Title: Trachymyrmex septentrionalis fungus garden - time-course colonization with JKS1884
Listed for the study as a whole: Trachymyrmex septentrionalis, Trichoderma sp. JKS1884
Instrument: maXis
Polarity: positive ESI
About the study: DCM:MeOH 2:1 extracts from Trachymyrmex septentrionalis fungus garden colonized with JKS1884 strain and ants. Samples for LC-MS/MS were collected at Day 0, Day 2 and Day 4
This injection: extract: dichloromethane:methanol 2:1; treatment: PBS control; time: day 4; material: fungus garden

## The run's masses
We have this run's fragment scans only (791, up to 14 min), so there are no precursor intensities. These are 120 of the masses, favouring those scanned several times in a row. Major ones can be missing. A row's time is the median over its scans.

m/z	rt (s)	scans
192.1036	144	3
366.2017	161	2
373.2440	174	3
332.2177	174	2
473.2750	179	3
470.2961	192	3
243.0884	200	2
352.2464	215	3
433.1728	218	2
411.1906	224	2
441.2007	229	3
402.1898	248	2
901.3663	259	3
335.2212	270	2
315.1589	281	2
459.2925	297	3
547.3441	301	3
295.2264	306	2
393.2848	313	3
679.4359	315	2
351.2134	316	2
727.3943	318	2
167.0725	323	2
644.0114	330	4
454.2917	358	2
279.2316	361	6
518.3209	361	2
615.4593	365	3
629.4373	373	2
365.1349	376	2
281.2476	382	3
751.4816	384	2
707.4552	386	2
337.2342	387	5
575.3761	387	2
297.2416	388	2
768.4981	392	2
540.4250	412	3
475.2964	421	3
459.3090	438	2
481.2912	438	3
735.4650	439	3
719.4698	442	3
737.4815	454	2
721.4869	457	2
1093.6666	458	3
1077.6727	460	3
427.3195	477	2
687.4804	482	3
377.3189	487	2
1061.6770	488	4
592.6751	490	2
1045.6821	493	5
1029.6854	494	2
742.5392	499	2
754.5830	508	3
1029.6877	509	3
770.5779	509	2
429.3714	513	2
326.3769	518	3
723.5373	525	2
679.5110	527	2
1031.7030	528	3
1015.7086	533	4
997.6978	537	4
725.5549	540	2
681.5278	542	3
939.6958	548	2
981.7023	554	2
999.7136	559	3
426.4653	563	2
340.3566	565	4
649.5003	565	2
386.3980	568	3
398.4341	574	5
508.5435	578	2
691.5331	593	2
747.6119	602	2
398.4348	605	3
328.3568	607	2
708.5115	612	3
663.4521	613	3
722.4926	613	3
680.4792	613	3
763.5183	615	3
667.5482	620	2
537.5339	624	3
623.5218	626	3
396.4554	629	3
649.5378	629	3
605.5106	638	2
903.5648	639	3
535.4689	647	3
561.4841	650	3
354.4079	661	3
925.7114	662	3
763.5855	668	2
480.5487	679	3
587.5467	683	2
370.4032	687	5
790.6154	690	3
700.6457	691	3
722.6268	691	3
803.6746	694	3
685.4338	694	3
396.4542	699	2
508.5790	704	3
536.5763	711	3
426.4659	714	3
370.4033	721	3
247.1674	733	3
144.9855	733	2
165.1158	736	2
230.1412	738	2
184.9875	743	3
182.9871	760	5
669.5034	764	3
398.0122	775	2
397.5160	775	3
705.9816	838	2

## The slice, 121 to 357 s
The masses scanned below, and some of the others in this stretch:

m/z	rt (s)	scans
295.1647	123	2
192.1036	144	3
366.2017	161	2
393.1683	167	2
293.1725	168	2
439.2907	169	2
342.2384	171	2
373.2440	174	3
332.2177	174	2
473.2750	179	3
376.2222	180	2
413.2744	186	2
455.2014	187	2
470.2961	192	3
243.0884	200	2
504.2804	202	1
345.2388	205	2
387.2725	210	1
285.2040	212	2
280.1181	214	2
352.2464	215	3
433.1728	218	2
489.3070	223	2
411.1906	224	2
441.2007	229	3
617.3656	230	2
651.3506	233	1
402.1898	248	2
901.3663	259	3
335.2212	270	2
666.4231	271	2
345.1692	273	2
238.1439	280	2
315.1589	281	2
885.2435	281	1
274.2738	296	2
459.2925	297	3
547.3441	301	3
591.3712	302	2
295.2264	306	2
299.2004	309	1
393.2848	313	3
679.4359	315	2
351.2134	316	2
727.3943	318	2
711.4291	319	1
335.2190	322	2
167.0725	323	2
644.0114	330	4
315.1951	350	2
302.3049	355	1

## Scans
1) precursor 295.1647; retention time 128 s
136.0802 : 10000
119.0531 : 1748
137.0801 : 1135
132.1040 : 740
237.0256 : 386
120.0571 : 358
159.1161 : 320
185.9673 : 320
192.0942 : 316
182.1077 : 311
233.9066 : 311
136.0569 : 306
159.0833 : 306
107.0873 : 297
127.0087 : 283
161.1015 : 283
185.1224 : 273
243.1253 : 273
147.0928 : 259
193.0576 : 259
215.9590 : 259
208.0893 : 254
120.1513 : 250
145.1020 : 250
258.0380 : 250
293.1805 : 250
Ion formula C15H23N2O4+; adduct and structure open. A better scan would help confirm this. Much of the strong signal is not assigned to this ion.

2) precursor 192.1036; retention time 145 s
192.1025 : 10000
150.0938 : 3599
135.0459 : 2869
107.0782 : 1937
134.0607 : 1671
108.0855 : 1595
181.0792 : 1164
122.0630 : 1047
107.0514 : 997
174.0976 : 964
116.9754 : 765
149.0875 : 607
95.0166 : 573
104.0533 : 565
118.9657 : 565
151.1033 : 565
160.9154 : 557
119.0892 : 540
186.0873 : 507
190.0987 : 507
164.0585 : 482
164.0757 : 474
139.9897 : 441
Ion formula C11H14NO2+; adduct and structure open.

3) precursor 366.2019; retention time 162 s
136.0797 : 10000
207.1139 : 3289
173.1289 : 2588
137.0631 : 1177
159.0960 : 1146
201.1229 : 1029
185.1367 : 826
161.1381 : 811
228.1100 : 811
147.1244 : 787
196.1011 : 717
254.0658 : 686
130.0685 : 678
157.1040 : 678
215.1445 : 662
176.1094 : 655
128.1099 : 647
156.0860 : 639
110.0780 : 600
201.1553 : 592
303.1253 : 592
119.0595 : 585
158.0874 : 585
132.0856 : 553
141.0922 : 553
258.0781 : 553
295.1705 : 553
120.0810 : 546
Ion formula probably C18H28N3O5+. Much of the strong signal is not assigned to this ion.

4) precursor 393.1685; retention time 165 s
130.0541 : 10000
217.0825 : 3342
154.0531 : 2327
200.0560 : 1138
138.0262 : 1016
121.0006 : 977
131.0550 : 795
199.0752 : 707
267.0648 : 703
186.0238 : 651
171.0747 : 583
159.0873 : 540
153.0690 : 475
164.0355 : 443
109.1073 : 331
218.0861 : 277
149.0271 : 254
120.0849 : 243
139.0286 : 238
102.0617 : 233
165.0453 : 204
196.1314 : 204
Ion C16H29N2O7S+, likely [M+H]+ of C16H28N2O7S; structure open.
Annotated peaks:
- 130.0541 C8H6N2+•
- 138.0262 C6H6N2S+•
- 153.0690 C4H13N2O2S+
- 164.0355 C8H6NO3+
- 186.0238 C7H8NO3S+
- 200.0560 C8H10NO5+
- 217.0825 C8H13N2O5+
- 267.0648 C8H15N2O6S+

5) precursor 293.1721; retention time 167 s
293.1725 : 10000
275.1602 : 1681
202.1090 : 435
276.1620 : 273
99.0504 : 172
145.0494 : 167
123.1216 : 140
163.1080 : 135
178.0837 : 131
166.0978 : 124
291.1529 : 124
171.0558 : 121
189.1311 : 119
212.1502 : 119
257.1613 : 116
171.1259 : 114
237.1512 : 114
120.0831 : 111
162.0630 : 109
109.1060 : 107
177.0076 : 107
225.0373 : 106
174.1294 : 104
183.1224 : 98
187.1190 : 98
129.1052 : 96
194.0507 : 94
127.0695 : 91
Ion formula probably C15H26NaO4+. A better scan would help confirm this.

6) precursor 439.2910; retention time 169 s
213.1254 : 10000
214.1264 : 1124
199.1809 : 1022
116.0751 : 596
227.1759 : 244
[M+H]+ of C22H38N4O5; a weak lead is CCC(C)C(N)C(=O)NC(CC(C)C)C(=O)N1CCCC1C(=O)N1CCCC1C(=O)O or something close to it. Likely class: Polypeptides.
Annotated peaks:
- 199.1809 C11H23N2O+
- 213.1254 C10H17N2O3+
Ranked candidates for C22H38N4O5 [M+H]+:
- CCC(C)C(N)C(=O)NC(CC(C)C)C(=O)N1CCCC1C(=O)N1CCCC1C(=O)O (0.15)
- CCC(C)C(NC(=O)C(N)CC(C)C)C(=O)N1CCCC1C(=O)N1CCCC1C(=O)O (in silico) (0.06)
- CC(C)CC(N)C(=O)NC(CC(C)C)C(=O)N1CCCC1C(=O)N1CCCC1C(=O)O (in silico) (0.05)
- CCC(C)C(N)C(=O)NC(C(=O)N1CCCC1C(=O)N1CCCC1C(=O)O)C(C)CC (in silico) (0.04)
- not listed (0.70)

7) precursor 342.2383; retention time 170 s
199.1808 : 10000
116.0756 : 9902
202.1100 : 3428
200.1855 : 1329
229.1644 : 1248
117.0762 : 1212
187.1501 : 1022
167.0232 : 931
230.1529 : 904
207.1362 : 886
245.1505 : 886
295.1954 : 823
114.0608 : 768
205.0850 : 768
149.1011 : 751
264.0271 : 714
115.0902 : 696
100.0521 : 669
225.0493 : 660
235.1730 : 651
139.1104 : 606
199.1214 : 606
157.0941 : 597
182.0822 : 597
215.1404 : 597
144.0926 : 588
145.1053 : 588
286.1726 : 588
Ion C17H32N3O4+, likely [M+H]+ of C17H31N3O4; structure open. Much of the strong signal is not assigned to this ion.

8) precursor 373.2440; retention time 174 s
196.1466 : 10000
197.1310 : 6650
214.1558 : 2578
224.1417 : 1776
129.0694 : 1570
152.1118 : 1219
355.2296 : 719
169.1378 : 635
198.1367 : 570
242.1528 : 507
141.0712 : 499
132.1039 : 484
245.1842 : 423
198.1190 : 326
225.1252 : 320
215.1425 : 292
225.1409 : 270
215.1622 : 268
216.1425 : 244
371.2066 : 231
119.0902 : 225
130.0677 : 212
Ion formula probably C17H33N4O5+. A better scan would help confirm this.
Annotated peaks:
- 141.0712 C11H9+
- 214.1558 C10H20N3O2+

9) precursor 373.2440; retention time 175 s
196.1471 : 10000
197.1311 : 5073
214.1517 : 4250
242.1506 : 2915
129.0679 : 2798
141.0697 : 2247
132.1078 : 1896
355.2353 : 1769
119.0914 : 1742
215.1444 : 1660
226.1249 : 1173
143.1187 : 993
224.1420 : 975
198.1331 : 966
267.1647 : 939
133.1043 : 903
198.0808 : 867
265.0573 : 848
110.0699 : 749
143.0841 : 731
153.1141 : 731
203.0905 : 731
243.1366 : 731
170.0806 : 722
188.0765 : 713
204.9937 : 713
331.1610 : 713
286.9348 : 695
Ion formula probably C17H33N4O5+.
Annotated peaks:
- 141.0697 C11H9+
- 143.1187 C7H15N2O+
- 153.1141 C7H13N4+
- 215.1444 C15H19O+
- 226.1249 C15H16NO+
- 242.1506 C11H20N3O3+
- 243.1366 C11H19N2O4+
- 355.2353 C17H31N4O4+ (H2O lost)

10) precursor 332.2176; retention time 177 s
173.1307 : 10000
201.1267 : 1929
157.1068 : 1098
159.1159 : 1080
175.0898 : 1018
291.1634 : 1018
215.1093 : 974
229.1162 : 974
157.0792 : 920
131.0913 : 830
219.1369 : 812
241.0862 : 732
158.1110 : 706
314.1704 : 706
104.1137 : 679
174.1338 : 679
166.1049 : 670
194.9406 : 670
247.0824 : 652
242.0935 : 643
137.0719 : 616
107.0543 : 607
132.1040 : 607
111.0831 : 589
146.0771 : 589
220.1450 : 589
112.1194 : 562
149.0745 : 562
Ion formula C15H30N3O5+; adduct and structure open. Much of the strong signal is not assigned to this ion.

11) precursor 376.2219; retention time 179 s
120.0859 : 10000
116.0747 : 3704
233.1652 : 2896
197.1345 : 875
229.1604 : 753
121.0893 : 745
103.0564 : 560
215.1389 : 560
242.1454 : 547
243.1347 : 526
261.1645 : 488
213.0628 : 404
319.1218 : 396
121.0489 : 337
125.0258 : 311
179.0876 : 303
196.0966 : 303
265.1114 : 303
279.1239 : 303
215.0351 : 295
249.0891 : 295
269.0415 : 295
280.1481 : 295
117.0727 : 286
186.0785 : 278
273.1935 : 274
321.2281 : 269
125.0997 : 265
Ion C20H30N3O4+, likely [M+H]+ of C20H29N3O4; structure open. Much of the strong signal is not assigned to this ion.

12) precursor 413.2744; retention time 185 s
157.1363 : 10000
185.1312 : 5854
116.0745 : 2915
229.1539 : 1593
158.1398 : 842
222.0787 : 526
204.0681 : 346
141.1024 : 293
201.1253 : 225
Ion formula C20H37N4O5+; adduct and structure open. A better scan would help confirm this. Much of the strong signal is not assigned to this ion.

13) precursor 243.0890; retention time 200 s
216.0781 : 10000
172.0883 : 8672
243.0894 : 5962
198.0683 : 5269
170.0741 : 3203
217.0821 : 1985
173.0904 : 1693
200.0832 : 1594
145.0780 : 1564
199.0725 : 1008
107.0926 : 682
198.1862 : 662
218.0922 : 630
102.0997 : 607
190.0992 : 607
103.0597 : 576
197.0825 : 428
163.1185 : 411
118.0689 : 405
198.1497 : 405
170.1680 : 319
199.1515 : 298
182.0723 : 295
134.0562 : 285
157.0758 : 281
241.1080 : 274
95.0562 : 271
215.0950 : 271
[M+H]+ of C12H10N4O2, probably lumichrome, Cc1cc2nc3[nH]c(=O)[nH]c(=O)c3nc2cc1C. Likely class: Pteridines and derivatives.
Annotated peaks:
- 172.0883 C10H10N3+ (C2HNO2 lost)
- 197.0825 C11H9N4+ (CH2O2 lost)
- 198.0683 C11H8N3O+ (CH3NO lost)
- 200.0832 C11H10N3O+ (HNCO lost)
- 216.0781 C11H10N3O2+ (HCN lost)
- 243.0894 C12H11N4O2+ precursor
Ranked candidates for C12H10N4O2 [M+H]+:
- lumichrome, Cc1cc2nc3[nH]c(=O)[nH]c(=O)c3nc2cc1C (0.86)
- not listed (0.14)

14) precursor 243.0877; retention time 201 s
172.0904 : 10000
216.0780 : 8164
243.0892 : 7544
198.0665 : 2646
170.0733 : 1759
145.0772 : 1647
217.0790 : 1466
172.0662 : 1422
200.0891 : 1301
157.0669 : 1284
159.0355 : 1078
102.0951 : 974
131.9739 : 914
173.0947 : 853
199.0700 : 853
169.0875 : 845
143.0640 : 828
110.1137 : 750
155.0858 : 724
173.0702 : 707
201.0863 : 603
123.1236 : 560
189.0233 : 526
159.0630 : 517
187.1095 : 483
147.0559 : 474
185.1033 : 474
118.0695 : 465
[M+H]+ of C12H10N4O2, probably lumichrome, Cc1cc2nc3[nH]c(=O)[nH]c(=O)c3nc2cc1C.

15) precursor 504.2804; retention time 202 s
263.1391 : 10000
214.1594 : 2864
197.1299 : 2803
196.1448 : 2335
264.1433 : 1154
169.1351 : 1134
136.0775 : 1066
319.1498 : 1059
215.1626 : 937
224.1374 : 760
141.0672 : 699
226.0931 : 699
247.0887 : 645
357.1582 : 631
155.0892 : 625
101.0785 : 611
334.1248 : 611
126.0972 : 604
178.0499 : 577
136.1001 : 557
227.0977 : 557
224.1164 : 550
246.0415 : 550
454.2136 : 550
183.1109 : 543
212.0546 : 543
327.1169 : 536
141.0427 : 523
Ion formula probably C25H38N5O6+.
Annotated peaks:
- 136.0775 C8H10NO+
- 141.0672 C6H9N2O2+
- 169.1351 C9H17N2O+
- 178.0499 C9H8NO3+
- 183.1109 C4H15N4O4+
- 196.1448 C10H18N3O+
- 197.1299 C10H17N2O2+
- 214.1594 C15H20N+
- 224.1164 C9H14N5O2+
- 224.1374 C6H18N5O4+
- 226.0931 C8H12N5O3+
- 247.0887 C16H11N2O+
- 319.1498 C11H21N5O6+•
- 357.1582 C18H21N4O4+

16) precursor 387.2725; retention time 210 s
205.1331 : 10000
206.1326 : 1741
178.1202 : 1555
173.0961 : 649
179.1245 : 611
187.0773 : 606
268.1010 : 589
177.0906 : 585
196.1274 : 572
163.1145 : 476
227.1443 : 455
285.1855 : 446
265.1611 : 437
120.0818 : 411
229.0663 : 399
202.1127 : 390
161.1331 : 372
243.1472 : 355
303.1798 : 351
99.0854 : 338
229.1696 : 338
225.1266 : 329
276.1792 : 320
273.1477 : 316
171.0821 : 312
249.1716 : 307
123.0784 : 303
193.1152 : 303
Ion formula C20H36N4NaO2+; adduct and structure open. A better scan would help confirm this.
Annotated peaks:
- 120.0818 C8H10N+
- 173.0961 C12H13O+
- 178.1202 C9H17NNaO+
- 187.0773 C12H11O2+
- 205.1331 C10H18N2NaO+
- 206.1326 C13H18O2+•
- 285.1855 C17H26NaO2+

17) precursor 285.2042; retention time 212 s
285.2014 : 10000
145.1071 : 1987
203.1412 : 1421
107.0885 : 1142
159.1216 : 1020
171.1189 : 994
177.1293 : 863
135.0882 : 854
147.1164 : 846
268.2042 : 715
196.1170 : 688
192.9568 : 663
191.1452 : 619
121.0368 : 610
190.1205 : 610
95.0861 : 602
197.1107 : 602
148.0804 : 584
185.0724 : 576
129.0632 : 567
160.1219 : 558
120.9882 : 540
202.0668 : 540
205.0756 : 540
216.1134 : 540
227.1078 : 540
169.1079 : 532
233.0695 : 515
Formula: undetermined. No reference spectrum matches.

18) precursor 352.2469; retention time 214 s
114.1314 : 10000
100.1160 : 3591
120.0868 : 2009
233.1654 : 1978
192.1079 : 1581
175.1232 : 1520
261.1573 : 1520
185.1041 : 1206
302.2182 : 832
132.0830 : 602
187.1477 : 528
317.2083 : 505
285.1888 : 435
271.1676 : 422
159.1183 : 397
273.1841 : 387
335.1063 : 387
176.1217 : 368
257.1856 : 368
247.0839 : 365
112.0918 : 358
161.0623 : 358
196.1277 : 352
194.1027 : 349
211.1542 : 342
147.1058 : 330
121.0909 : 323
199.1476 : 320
Ion formula probably C20H34NO4+. A better scan would help confirm this. Much of the strong signal is not assigned to this ion.

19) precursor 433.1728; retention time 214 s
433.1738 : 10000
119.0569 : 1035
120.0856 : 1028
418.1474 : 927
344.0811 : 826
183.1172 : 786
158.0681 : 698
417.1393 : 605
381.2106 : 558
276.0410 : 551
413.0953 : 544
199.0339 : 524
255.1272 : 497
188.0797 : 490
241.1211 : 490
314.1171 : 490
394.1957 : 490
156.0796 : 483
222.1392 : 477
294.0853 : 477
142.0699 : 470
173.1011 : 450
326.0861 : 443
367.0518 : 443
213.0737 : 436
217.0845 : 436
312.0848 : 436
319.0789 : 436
Ion formula C23H26N2NaO5+; adduct and structure open. This ion alone may not settle the call.

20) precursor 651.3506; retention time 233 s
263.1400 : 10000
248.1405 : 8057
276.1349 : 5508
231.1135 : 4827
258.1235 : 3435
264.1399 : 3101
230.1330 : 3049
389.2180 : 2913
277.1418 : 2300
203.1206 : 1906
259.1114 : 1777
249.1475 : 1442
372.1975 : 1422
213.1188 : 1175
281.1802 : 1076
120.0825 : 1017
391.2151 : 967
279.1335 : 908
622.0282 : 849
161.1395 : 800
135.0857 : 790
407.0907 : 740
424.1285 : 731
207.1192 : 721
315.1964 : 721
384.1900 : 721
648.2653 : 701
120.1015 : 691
Ion C34H47N6O7+, likely [M+H]+ of C34H46N6O7; structure open. Likely class: Polypeptides. A better scan would help confirm this.
Annotated peaks:
- 161.1395 C6H17N4O+
- 207.1192 C16H15+
- 231.1135 C13H15N2O2+
- 248.1405 C13H18N3O2+
- 263.1400 C14H19N2O3+
- 264.1399 C18H18NO+
- 276.1349 C14H18N3O3+
- 281.1802 C19H23NO+•
- 372.1975 C25H26NO2+
- 384.1900 C16H26N5O6+
- 407.0907 C21H15N2O7+
- 424.1285 C20H18N5O6+

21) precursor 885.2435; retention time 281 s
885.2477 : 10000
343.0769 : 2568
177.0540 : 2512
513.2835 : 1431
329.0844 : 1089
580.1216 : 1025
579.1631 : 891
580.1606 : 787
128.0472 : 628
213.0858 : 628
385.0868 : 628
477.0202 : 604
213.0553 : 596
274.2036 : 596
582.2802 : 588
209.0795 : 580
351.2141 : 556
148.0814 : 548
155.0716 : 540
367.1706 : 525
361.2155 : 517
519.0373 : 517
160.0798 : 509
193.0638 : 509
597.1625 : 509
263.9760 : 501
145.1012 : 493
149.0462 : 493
Low-mass fragments fit 155.0716 C8H11O3+, 145.1012 C11H13+. Formula: undetermined. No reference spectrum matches.

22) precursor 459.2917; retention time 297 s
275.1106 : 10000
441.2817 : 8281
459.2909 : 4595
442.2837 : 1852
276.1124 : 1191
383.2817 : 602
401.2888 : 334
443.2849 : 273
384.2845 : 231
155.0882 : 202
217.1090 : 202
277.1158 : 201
Ion C22H44NaO8+, likely [M+Na]+ of C22H44O8; structure open.
Annotated peaks:
- 275.1106 C10H20NaO7+
- 383.2817 C22H39O5+
- 441.2817 C22H42NaO7+ (H2O lost)
- 459.2909 C22H44NaO8+ precursor

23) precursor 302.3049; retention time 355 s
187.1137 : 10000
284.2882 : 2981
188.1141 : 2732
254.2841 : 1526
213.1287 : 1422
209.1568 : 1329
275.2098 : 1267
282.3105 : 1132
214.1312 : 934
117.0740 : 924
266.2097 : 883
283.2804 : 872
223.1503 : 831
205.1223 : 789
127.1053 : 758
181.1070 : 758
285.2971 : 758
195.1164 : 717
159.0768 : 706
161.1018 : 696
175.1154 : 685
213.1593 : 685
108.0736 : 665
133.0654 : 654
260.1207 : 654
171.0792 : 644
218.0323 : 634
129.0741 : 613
Ion formula probably C18H40NO2+. Much of the strong signal is not assigned to this ion.

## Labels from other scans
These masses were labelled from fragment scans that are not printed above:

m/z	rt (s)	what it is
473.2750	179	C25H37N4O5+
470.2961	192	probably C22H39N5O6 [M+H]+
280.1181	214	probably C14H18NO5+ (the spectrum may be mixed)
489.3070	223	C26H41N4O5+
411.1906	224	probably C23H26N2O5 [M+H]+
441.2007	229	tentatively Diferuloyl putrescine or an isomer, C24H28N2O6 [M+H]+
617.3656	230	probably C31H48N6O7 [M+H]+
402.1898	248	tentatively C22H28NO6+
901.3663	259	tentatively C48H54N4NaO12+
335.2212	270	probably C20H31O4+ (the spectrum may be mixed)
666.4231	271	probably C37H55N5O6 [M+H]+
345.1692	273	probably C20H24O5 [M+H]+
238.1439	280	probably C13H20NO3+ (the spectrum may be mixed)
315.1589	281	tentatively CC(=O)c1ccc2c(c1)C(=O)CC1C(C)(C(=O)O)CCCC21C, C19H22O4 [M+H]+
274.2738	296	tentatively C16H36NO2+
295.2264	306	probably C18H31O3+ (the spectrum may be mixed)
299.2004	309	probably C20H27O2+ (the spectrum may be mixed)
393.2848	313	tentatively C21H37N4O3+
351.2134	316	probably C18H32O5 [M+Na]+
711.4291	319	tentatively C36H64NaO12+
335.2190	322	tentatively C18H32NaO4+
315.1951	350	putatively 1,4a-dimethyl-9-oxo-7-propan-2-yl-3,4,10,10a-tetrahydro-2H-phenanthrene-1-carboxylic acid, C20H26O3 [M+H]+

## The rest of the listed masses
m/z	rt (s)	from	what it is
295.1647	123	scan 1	probably C15H23N2O4+ (the spectrum may be mixed)
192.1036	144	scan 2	probably C11H14NO2+
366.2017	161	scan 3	tentatively C18H28N3O5+ (the spectrum may be mixed)
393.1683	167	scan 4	probably C16H28N2O7S [M+H]+
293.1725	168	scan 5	tentatively C15H26NaO4+
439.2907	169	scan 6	tentatively CCC(C)C(N)C(=O)NC(CC(C)C)C(=O)N1CCCC1C(=O)N1CCCC1C(=O)O or an isomer, C22H38N4O5 [M+H]+
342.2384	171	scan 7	probably C17H31N3O4 [M+H]+ (the spectrum may be mixed)
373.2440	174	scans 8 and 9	tentatively C17H33N4O5+
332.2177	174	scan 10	probably C15H30N3O5+ (the spectrum may be mixed)
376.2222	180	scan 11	probably C20H29N3O4 [M+H]+ (the spectrum may be mixed)
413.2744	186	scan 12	probably C20H37N4O5+ (the spectrum may be mixed)
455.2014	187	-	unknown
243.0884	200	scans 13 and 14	likely lumichrome, C12H10N4O2 [M+H]+
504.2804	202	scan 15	tentatively C25H38N5O6+
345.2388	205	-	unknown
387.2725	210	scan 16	probably C20H36N4NaO2+
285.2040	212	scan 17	unknown
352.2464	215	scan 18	tentatively C20H34NO4+ (the spectrum may be mixed)
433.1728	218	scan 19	probably C23H26N2NaO5+
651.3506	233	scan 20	probably C34H46N6O7 [M+H]+
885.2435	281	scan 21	unknown
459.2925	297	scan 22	probably C22H44O8 [M+Na]+
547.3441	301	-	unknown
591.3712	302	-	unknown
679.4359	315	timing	probably [2M+Na]+ of the molecule that gives 351.2134 (C18H32O5)
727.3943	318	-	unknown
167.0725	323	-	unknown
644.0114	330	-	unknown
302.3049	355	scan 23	tentatively C18H40NO2+ (the spectrum may be mixed)

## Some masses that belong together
- At 316 s, 2 masses probably come from one molecule, C18H32O5: 351.2134 [M+Na]+ and 679.4359 [2M+Na]+.